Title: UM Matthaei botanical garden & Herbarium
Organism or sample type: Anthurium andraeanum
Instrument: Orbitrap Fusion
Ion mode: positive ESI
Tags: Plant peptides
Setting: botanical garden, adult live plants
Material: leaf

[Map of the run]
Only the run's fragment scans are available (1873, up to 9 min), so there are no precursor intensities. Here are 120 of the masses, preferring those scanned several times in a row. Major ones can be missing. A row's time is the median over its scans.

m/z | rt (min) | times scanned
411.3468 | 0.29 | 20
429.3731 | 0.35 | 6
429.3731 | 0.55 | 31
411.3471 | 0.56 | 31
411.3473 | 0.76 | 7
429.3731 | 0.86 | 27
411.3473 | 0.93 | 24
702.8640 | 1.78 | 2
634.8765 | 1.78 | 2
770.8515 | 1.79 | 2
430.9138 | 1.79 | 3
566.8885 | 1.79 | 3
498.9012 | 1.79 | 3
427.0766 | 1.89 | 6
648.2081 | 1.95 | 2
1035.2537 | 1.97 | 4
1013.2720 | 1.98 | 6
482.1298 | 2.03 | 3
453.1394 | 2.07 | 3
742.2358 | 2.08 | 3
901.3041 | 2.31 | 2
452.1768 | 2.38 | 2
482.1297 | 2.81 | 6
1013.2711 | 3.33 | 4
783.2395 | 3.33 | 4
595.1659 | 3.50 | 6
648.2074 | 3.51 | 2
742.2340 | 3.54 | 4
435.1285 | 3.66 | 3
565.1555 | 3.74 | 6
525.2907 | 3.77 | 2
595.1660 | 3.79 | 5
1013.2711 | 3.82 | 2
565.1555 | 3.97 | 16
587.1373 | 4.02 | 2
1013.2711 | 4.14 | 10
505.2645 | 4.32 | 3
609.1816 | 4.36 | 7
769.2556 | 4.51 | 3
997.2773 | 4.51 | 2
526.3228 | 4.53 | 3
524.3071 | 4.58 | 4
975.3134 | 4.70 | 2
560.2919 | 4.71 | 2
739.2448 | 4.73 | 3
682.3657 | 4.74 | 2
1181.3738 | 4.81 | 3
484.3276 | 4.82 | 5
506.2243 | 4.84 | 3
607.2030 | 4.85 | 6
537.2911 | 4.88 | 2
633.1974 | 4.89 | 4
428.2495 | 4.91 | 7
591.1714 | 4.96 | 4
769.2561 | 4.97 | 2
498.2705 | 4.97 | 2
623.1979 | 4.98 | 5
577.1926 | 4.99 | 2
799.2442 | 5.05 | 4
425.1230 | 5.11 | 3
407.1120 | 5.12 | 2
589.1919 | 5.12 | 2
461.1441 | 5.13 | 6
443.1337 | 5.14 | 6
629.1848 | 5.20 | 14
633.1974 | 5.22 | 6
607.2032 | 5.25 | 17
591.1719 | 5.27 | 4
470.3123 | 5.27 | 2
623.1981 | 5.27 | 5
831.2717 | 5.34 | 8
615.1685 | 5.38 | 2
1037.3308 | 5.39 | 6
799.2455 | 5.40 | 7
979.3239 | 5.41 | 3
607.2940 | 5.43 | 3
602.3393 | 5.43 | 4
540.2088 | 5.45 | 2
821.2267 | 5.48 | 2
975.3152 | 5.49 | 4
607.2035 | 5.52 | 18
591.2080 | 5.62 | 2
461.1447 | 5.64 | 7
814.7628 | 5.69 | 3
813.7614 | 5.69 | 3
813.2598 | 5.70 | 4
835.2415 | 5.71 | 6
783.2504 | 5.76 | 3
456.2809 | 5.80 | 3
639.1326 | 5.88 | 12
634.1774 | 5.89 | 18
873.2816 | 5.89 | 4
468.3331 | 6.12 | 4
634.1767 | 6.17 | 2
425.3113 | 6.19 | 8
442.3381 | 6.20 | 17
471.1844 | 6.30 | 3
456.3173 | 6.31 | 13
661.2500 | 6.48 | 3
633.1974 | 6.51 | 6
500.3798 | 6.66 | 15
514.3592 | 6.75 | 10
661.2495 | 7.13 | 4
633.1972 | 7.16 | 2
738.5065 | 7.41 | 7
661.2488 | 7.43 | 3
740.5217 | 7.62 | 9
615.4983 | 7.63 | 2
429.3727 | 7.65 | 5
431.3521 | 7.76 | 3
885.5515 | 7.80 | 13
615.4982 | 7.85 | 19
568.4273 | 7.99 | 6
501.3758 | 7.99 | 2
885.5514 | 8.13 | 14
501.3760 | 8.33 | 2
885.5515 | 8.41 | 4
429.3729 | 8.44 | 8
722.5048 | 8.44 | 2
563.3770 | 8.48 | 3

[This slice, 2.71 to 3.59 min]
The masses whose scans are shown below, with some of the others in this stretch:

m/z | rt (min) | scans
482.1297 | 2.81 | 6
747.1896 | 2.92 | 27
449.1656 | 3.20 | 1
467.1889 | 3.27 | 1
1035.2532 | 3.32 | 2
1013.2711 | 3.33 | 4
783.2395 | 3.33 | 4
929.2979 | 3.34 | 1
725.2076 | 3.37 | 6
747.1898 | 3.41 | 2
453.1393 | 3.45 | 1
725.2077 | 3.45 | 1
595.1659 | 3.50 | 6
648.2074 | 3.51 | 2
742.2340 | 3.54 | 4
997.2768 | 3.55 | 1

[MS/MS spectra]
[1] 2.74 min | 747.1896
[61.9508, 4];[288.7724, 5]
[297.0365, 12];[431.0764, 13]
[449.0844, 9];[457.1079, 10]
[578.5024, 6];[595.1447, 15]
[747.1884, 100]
C36H36NaO16+; most likely C36H36O16 as [M+Na]+. No structure assigned. Likely class: Flavonoids.
Peak formulas, by exact mass:
- 747.1884 precursor
- 449.0844 C22H18NaO9+
- 431.0764 C24H15O8+
- 297.0365 C14H10NaO6+

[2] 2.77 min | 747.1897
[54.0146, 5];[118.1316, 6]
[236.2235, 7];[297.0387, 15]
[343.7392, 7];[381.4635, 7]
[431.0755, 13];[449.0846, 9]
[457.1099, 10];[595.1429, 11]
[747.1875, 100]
Composition C36H36NaO16+; not identified further.
Peak formulas, by exact mass:
- 747.1875 precursor
- 457.1099 C21H22NaO10+
- 449.0846 C22H18NaO9+
- 297.0387 C16H9O6+

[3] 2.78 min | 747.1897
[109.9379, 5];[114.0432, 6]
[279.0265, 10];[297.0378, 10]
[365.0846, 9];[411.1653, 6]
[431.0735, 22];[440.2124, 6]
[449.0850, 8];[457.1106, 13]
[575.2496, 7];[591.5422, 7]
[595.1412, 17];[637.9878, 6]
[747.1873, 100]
C36H36NaO16+; most likely C36H36O16 as [M+Na]+. No structure assigned. Likely class: Flavonoids.
Peak formulas, by exact mass:
- 747.1873 precursor
- 595.1412 C28H28NaO13+
- 457.1106 C21H22NaO10+
- 449.0850 C22H18NaO9+
- 431.0735 C22H16NaO8+
- 411.1653 C20H27O9+
- 365.0846 C15H18NaO9+
- 297.0378 C14H10NaO6+
- 279.0265 C14H8NaO5+

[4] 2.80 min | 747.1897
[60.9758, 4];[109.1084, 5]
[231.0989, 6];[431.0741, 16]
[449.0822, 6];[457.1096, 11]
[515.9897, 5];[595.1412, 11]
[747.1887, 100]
C36H36NaO16+; most likely C36H36O16 as [M+Na]+. No structure assigned. Likely class: Flavonoids.
Peak formulas, by exact mass:
- 747.1887 precursor
- 595.1412 C28H28NaO13+
- 457.1096 C21H22NaO10+
- 431.0741 C22H16NaO8+
- 231.0989 C12H16NaO3+

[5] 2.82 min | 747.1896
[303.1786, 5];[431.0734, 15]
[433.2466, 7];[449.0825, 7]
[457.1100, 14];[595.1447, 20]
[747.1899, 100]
C36H36NaO16+; most likely C36H36O16 as [M+Na]+. No structure assigned. Likely class: Flavonoids.
Peak formulas, by exact mass:
- 747.1899 precursor
- 457.1100 C21H22NaO10+
- 431.0734 C22H16NaO8+

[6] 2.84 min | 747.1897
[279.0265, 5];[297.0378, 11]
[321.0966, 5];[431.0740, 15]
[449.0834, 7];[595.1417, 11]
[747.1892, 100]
C36H36NaO16+; most likely C36H36O16 as [M+Na]+. No structure assigned. Likely class: Flavonoids.
Peak formulas, by exact mass:
- 747.1892 precursor
- 595.1417 C28H28NaO13+
- 449.0834 C22H18NaO9+
- 431.0740 C22H16NaO8+
- 321.0966 C16H17O7+
- 297.0378 C14H10NaO6+
- 279.0265 C14H8NaO5+
Ranked candidates for C36H36O16 [M+Na]+:
- CC1OC(OC2C(c3ccc(O)c(O)c3)Oc3cc(O)cc(O)c3C2c2c(O)cc(O)c3c2OC(c2ccc(O)c(O)c2)C(O)C3)C(O)C(O)C1O: 10%
- other: 90%

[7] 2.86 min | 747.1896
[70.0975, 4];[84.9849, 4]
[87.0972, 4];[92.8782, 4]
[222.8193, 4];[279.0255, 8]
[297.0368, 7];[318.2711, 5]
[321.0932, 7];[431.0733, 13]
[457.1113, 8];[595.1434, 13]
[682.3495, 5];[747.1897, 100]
C36H36NaO16+; most likely C36H36O16 as [M+Na]+. No structure assigned. Likely class: Flavonoids.
Peak formulas, by exact mass:
- 747.1897 precursor
- 457.1113 C21H22NaO10+
- 431.0733 C22H16NaO8+
- 297.0368 C14H10NaO6+
- 279.0255 C14H8NaO5+
Ranked candidates for C36H36O16 [M+Na]+:
- CC1OC(OC2C(c3ccc(O)c(O)c3)Oc3cc(O)cc(O)c3C2c2c(O)cc(O)c3c2OC(c2ccc(O)c(O)c2)C(O)C3)C(O)C(O)C1O: 10%
- OCC1OC(OC2C(c3ccc(O)cc3)Oc3cc(O)cc(O)c3C2c2c(O)cc(O)c3c2OC(c2ccc(O)c(O)c2)C(O)C3)C(O)C(O)C1O: 4%
- other: 86%

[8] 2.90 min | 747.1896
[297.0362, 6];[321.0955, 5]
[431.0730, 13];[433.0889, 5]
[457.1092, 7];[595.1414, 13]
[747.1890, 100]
C36H36NaO16+; most likely C36H36O16 as [M+Na]+. No structure assigned. Likely class: Flavonoids.
Peak formulas, by exact mass:
- 747.1890 precursor
- 595.1414 C28H28NaO13+
- 457.1092 C21H22NaO10+
- 433.0889 C22H18NaO8+
- 431.0730 C22H16NaO8+
- 321.0955 C14H18NaO7+
- 297.0362 C14H10NaO6+
Ranked candidates for C36H36O16 [M+Na]+:
- CC1OC(OC2C(c3ccc(O)c(O)c3)Oc3cc(O)cc(O)c3C2c2c(O)cc(O)c3c2OC(c2ccc(O)c(O)c2)C(O)C3)C(O)C(O)C1O: 10%
- other: 90%

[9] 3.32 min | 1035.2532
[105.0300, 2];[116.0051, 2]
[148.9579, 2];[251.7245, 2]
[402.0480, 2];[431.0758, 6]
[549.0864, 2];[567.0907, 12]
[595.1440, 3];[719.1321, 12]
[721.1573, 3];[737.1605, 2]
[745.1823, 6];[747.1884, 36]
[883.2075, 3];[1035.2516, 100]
C51H48NaO22+; most likely C51H48O22 as [M+Na]+. No structure assigned. Likely class: Flavonoids.
Peak formulas, by exact mass:
- 1035.2516 precursor
- 747.1884 C36H36NaO16+
- 737.1605 C41H30NaO12+
- 719.1321 C28H31O22+

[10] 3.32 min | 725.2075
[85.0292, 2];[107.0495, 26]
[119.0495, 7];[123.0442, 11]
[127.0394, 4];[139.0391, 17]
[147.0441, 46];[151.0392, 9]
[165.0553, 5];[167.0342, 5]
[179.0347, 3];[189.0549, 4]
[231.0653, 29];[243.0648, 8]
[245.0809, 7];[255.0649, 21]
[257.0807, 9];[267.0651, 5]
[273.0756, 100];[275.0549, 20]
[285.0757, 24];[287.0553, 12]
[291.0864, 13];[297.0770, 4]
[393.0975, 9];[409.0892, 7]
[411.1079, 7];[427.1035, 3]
C36H37O16+; most likely C36H36O16 as [M+H]+. No structure assigned. Likely class: Flavonoids.
Peak formulas, by exact mass:
- 411.1079 C22H19O8+
- 393.0975 C22H17O7+
- 297.0770 C17H13O5+
- 291.0864 C15H15O6+
- 287.0553 C15H11O6+
- 285.0757 C16H13O5+
- 275.0549 C14H11O6+
- 273.0756 C15H13O5+
- 267.0651 C16H11O4+
- 257.0807 C15H13O4+
- 255.0649 C15H11O4+
- 245.0809 C14H13O4+
- 243.0648 C14H11O4+
- 231.0653 C13H11O4+
- 167.0342 C8H7O4+
- 165.0553 C9H9O3+
- 151.0392 C8H7O3+
- 147.0441 C9H7O2+
- 139.0391 C7H7O3+
- 123.0442 C7H7O2+
- 119.0495 C8H7O+
- 107.0495 C7H7O+
Ranked candidates for C36H36O16 [M+H]+:
- OCC1OC(OC2Cc3c(O)cc(O)c(C4c5c(O)cc(O)cc5OC(c5ccc(O)cc5)C4O)c3OC2c2ccc(O)c(O)c2)C(O)C(O)C1O: 9%
- OCC1OC(OC2C(c3ccc(O)cc3)Oc3cc(O)cc(O)c3C2c2c(O)cc(O)c3c2OC(c2ccc(O)c(O)c2)C(O)C3)C(O)C(O)C1O: 4%
- other: 87%

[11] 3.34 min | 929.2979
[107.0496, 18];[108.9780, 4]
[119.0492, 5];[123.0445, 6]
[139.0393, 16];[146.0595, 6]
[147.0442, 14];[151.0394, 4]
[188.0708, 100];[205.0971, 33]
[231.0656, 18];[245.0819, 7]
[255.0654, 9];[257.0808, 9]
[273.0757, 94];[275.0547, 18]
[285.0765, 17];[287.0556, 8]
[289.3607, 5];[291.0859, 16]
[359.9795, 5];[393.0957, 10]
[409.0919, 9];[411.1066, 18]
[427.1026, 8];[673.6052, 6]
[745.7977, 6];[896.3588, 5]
Small ions: 139.0393 C7H7O3+, 123.0445 C7H7O2+, 107.0496 C7H7O+.

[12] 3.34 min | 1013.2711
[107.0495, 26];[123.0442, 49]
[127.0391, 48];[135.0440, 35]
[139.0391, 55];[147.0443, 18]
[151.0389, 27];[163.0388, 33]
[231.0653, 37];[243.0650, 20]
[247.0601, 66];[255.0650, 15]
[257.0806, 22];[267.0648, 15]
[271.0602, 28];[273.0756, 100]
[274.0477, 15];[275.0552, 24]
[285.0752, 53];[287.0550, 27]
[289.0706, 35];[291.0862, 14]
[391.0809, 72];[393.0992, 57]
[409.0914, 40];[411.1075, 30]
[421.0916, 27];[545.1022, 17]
Comes out with scan 9, and together they fit one molecule, C51H48O22, as [M+Na]+ there and [M+H]+ here. So this ion is probably C51H49O22+.
Peak formulas, by exact mass:
- 421.0916 C23H17O8+
- 411.1075 C22H19O8+
- 409.0914 C22H17O8+
- 391.0809 C22H15O7+
- 291.0862 C15H15O6+
- 289.0706 C15H13O6+
- 287.0550 C15H11O6+
- 285.0752 C16H13O5+
- 275.0552 C14H11O6+
- 274.0477 C14H10O6+•
- 273.0756 C15H13O5+
- 271.0602 C15H11O5+
- 267.0648 C16H11O4+
- 257.0806 C15H13O4+
- 255.0650 C15H11O4+
- 247.0601 C13H11O5+
- 243.0650 C14H11O4+
- 231.0653 C13H11O4+
- 163.0388 C9H7O3+
- 151.0389 C8H7O3+
- 147.0443 C9H7O2+
- 139.0391 C7H7O3+
- 135.0440 C8H7O2+
- 127.0391 C6H7O3+
- 123.0442 C7H7O2+
- 107.0495 C7H7O+

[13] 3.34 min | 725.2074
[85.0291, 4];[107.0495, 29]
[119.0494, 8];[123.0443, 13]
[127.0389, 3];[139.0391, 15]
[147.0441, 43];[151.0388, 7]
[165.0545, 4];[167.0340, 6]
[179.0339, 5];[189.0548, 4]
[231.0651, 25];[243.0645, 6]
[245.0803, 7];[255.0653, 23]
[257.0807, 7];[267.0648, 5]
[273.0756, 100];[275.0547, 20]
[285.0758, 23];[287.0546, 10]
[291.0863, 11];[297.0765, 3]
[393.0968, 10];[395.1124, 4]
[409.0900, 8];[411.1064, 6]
C36H37O16+; most likely C36H36O16 as [M+H]+. No structure assigned. Likely class: Flavonoids.
Peak formulas, by exact mass:
- 411.1064 C22H19O8+
- 395.1124 C22H19O7+
- 393.0968 C22H17O7+
- 291.0863 C15H15O6+
- 287.0546 C15H11O6+
- 285.0758 C16H13O5+
- 275.0547 C14H11O6+
- 273.0756 C15H13O5+
- 267.0648 C16H11O4+
- 257.0807 C15H13O4+
- 255.0653 C15H11O4+
- 245.0803 C14H13O4+
- 243.0645 C14H11O4+
- 231.0651 C13H11O4+
- 179.0339 C9H7O4+
- 167.0340 C8H7O4+
- 165.0545 C9H9O3+
- 151.0388 C8H7O3+
- 147.0441 C9H7O2+
- 139.0391 C7H7O3+
- 123.0443 C7H7O2+
- 119.0494 C8H7O+
- 107.0495 C7H7O+
Ranked candidates for C36H36O16 [M+H]+:
- OCC1OC(OC2Cc3c(O)cc(O)c(C4c5c(O)cc(O)cc5OC(c5ccc(O)cc5)C4O)c3OC2c2ccc(O)c(O)c2)C(O)C(O)C1O: 9%
- OCC1OC(OC2C(c3ccc(O)cc3)Oc3cc(O)cc(O)c3C2c2c(O)cc(O)c3c2OC(c2ccc(O)c(O)c2)C(O)C3)C(O)C(O)C1O: 4%
- other: 87%

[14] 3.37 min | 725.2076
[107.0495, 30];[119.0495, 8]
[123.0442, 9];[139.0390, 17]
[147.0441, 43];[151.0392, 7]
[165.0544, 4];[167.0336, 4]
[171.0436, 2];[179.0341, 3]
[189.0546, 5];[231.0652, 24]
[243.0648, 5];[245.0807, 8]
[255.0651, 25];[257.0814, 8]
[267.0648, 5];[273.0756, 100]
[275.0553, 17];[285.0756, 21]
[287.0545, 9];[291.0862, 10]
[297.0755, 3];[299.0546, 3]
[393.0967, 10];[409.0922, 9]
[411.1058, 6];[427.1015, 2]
C36H37O16+; most likely C36H36O16 as [M+H]+. No structure assigned. Likely class: Flavonoids.
Peak formulas, by exact mass:
- 409.0922 C22H17O8+
- 393.0967 C22H17O7+
- 291.0862 C15H15O6+
- 287.0545 C15H11O6+
- 285.0756 C16H13O5+
- 275.0553 C14H11O6+
- 273.0756 C15H13O5+
- 267.0648 C16H11O4+
- 257.0814 C15H13O4+
- 255.0651 C15H11O4+
- 245.0807 C14H13O4+
- 243.0648 C14H11O4+
- 231.0652 C13H11O4+
- 189.0546 C11H9O3+
- 167.0336 C8H7O4+
- 151.0392 C8H7O3+
- 147.0441 C9H7O2+
- 139.0390 C7H7O3+
- 123.0442 C7H7O2+
- 119.0495 C8H7O+
- 107.0495 C7H7O+
Ranked candidates for C36H36O16 [M+H]+:
- OCC1OC(OC2Cc3c(O)cc(O)c(C4c5c(O)cc(O)cc5OC(c5ccc(O)cc5)C4O)c3OC2c2ccc(O)c(O)c2)C(O)C(O)C1O: 9%
- OCC1OC(OC2C(c3ccc(O)cc3)Oc3cc(O)cc(O)c3C2c2c(O)cc(O)c3c2OC(c2ccc(O)c(O)c2)C(O)C3)C(O)C(O)C1O: 4%
- other: 87%

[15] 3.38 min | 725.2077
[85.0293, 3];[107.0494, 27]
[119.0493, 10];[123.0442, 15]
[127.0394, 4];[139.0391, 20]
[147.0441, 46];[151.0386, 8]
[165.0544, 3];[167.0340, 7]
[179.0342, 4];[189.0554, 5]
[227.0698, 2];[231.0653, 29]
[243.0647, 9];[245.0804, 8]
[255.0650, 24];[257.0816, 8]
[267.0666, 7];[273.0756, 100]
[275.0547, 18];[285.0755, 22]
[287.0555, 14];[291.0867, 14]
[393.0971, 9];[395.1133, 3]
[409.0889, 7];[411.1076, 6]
C36H37O16+; most likely C36H36O16 as [M+H]+. No structure assigned. Likely class: Flavonoids.
Peak formulas, by exact mass:
- 411.1076 C22H19O8+
- 393.0971 C22H17O7+
- 291.0867 C15H15O6+
- 287.0555 C15H11O6+
- 285.0755 C16H13O5+
- 275.0547 C14H11O6+
- 273.0756 C15H13O5+
- 257.0816 C15H13O4+
- 255.0650 C15H11O4+
- 245.0804 C14H13O4+
- 243.0647 C14H11O4+
- 231.0653 C13H11O4+
- 189.0554 C11H9O3+
- 167.0340 C8H7O4+
- 151.0386 C8H7O3+
- 147.0441 C9H7O2+
- 139.0391 C7H7O3+
- 123.0442 C7H7O2+
- 119.0493 C8H7O+
- 107.0494 C7H7O+
Ranked candidates for C36H36O16 [M+H]+:
- OCC1OC(OC2Cc3c(O)cc(O)c(C4c5c(O)cc(O)cc5OC(c5ccc(O)cc5)C4O)c3OC2c2ccc(O)c(O)c2)C(O)C(O)C1O: 9%
- OCC1OC(OC2C(c3ccc(O)cc3)Oc3cc(O)cc(O)c3C2c2c(O)cc(O)c3c2OC(c2ccc(O)c(O)c2)C(O)C3)C(O)C(O)C1O: 4%
- other: 87%

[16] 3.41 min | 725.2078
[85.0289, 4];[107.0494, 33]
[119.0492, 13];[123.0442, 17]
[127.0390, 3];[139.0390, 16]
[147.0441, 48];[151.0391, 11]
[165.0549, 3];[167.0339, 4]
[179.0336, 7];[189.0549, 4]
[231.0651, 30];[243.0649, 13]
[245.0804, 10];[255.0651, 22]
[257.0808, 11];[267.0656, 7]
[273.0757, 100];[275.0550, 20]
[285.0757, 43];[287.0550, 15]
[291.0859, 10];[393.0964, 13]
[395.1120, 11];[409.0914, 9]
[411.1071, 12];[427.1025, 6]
C36H37O16+; most likely C36H36O16 as [M+H]+. No structure assigned. Likely class: Flavonoids.
Peak formulas, by exact mass:
- 427.1025 C22H19O9+
- 411.1071 C22H19O8+
- 409.0914 C22H17O8+
- 395.1120 C22H19O7+
- 393.0964 C22H17O7+
- 291.0859 C15H15O6+
- 287.0550 C15H11O6+
- 285.0757 C16H13O5+
- 275.0550 C14H11O6+
- 273.0757 C15H13O5+
- 267.0656 C16H11O4+
- 257.0808 C15H13O4+
- 255.0651 C15H11O4+
- 245.0804 C14H13O4+
- 243.0649 C14H11O4+
- 231.0651 C13H11O4+
- 179.0336 C9H7O4+
- 167.0339 C8H7O4+
- 151.0391 C8H7O3+
- 147.0441 C9H7O2+
- 139.0390 C7H7O3+
- 123.0442 C7H7O2+
- 119.0492 C8H7O+
- 107.0494 C7H7O+
- 85.0289 C4H5O2+
Ranked candidates for C36H36O16 [M+H]+:
- OCC1OC(OC2Cc3c(O)cc(O)c(C4c5c(O)cc(O)cc5OC(c5ccc(O)cc5)C4O)c3OC2c2ccc(O)c(O)c2)C(O)C(O)C1O: 9%
- OCC1OC(OC2C(c3ccc(O)cc3)Oc3cc(O)cc(O)c3C2c2c(O)cc(O)c3c2OC(c2ccc(O)c(O)c2)C(O)C3)C(O)C(O)C1O: 4%
- other: 87%

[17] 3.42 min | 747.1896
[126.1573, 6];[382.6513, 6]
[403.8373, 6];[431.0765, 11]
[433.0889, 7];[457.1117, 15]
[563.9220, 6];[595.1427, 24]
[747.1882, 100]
C36H36NaO16+; most likely C36H36O16 as [M+Na]+. No structure assigned. Likely class: Flavonoids.
Peak formulas, by exact mass:
- 747.1882 precursor
- 433.0889 C22H18NaO8+
- 431.0765 C24H15O8+

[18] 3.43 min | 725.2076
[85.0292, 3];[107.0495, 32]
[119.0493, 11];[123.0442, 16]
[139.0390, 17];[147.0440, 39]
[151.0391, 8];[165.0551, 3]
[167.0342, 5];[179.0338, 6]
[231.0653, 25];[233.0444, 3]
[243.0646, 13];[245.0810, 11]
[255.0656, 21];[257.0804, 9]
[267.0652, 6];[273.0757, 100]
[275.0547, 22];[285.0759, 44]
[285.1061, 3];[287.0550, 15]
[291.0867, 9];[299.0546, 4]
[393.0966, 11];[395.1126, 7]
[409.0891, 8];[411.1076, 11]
C36H37O16+; most likely C36H36O16 as [M+H]+. No structure assigned. Likely class: Flavonoids.
Peak formulas, by exact mass:
- 411.1076 C22H19O8+
- 395.1126 C22H19O7+
- 393.0966 C22H17O7+
- 291.0867 C15H15O6+
- 287.0550 C15H11O6+
- 285.0759 C16H13O5+
- 275.0547 C14H11O6+
- 273.0757 C15H13O5+
- 267.0652 C16H11O4+
- 257.0804 C15H13O4+
- 255.0656 C15H11O4+
- 245.0810 C14H13O4+
- 243.0646 C14H11O4+
- 231.0653 C13H11O4+
- 179.0338 C9H7O4+
- 167.0342 C8H7O4+
- 151.0391 C8H7O3+
- 147.0440 C9H7O2+
- 139.0390 C7H7O3+
- 123.0442 C7H7O2+
- 119.0493 C8H7O+
- 107.0495 C7H7O+
Ranked candidates for C36H36O16 [M+H]+:
- OCC1OC(OC2Cc3c(O)cc(O)c(C4c5c(O)cc(O)cc5OC(c5ccc(O)cc5)C4O)c3OC2c2ccc(O)c(O)c2)C(O)C(O)C1O: 9%
- OCC1OC(OC2C(c3ccc(O)cc3)Oc3cc(O)cc(O)c3C2c2c(O)cc(O)c3c2OC(c2ccc(O)c(O)c2)C(O)C3)C(O)C(O)C1O: 4%
- other: 87%

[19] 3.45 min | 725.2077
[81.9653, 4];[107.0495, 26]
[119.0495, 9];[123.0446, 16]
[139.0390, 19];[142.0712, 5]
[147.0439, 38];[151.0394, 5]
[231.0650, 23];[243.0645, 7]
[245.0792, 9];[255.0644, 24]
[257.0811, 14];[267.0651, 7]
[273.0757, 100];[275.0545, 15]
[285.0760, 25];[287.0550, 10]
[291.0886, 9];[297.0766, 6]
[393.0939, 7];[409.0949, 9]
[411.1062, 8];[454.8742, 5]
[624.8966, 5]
C36H37O16+; most likely C36H36O16 as [M+H]+. No structure assigned. Likely class: Flavonoids.
Peak formulas, by exact mass:
- 411.1062 C22H19O8+
- 297.0766 C17H13O5+
- 287.0550 C15H11O6+
- 285.0760 C16H13O5+
- 275.0545 C14H11O6+
- 273.0757 C15H13O5+
- 267.0651 C16H11O4+
- 257.0811 C15H13O4+
- 255.0644 C15H11O4+
- 243.0645 C14H11O4+
- 231.0650 C13H11O4+
- 151.0394 C8H7O3+
- 147.0439 C9H7O2+
- 139.0390 C7H7O3+
- 123.0446 C7H7O2+
- 119.0495 C8H7O+
- 107.0495 C7H7O+
Ranked candidates for C36H36O16 [M+H]+:
- OCC1OC(OC2Cc3c(O)cc(O)c(C4c5c(O)cc(O)cc5OC(c5ccc(O)cc5)C4O)c3OC2c2ccc(O)c(O)c2)C(O)C(O)C1O: 9%
- OCC1OC(OC2C(c3ccc(O)cc3)Oc3cc(O)cc(O)c3C2c2c(O)cc(O)c3c2OC(c2ccc(O)c(O)c2)C(O)C3)C(O)C(O)C1O: 4%
- other: 87%

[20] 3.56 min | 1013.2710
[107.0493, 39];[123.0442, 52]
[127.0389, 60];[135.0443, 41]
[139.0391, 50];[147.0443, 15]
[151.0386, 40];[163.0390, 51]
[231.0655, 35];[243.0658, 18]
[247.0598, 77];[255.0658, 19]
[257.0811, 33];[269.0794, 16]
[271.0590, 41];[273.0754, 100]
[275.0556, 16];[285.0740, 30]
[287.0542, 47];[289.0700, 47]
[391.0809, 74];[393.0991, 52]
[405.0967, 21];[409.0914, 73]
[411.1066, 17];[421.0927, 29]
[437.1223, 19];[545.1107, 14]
This mass peaks at the same time as that of scan 9, and together they fit one molecule, C51H48O22, as [M+Na]+ there and [M+H]+ here. So this ion is probably C51H49O22+.
Peak formulas, by exact mass:
- 437.1223 C24H21O8+
- 421.0927 C23H17O8+
- 411.1066 C22H19O8+
- 409.0914 C22H17O8+
- 405.0967 C23H17O7+
- 391.0809 C22H15O7+
- 289.0700 C15H13O6+
- 287.0542 C15H11O6+
- 275.0556 C14H11O6+
- 273.0754 C15H13O5+
- 257.0811 C15H13O4+
- 255.0658 C15H11O4+
- 247.0598 C13H11O5+
- 243.0658 C14H11O4+
- 231.0655 C13H11O4+
- 163.0390 C9H7O3+
- 151.0386 C8H7O3+
- 147.0443 C9H7O2+
- 139.0391 C7H7O3+
- 135.0443 C8H7O2+
- 127.0389 C6H7O3+
- 123.0442 C7H7O2+
- 107.0493 C7H7O+

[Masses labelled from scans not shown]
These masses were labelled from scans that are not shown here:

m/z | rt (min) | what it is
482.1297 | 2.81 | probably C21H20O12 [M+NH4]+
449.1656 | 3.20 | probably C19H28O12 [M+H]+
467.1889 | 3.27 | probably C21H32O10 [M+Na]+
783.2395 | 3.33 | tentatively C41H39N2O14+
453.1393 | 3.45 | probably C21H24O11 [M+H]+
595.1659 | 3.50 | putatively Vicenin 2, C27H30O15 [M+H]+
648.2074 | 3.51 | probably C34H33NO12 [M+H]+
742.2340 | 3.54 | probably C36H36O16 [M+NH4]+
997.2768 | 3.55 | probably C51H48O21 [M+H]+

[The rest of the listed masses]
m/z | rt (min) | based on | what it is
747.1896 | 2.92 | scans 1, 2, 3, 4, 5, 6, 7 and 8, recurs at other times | probably C36H36O16 [M+Na]+ (perhaps background, or a peak's tail)
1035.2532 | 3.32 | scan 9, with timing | probably [M+Na]+ of the molecule that gives 1013.2711 (C51H48O22)
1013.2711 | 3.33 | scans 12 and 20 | probably C51H48O22 [M+H]+
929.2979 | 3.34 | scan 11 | no label
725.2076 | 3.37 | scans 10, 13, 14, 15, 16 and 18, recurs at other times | probably C36H36O16 [M+H]+ (perhaps background, or a peak's tail)
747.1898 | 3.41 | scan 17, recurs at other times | probably C36H36O16 [M+Na]+ (perhaps background, or a peak's tail)
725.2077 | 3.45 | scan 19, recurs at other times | probably C36H36O16 [M+H]+ (perhaps background, or a peak's tail)

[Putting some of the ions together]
- At 3.33 min, 2 masses probably come from one molecule, C51H48O22: 1013.2711 [M+H]+ and 1035.2532 [M+Na]+.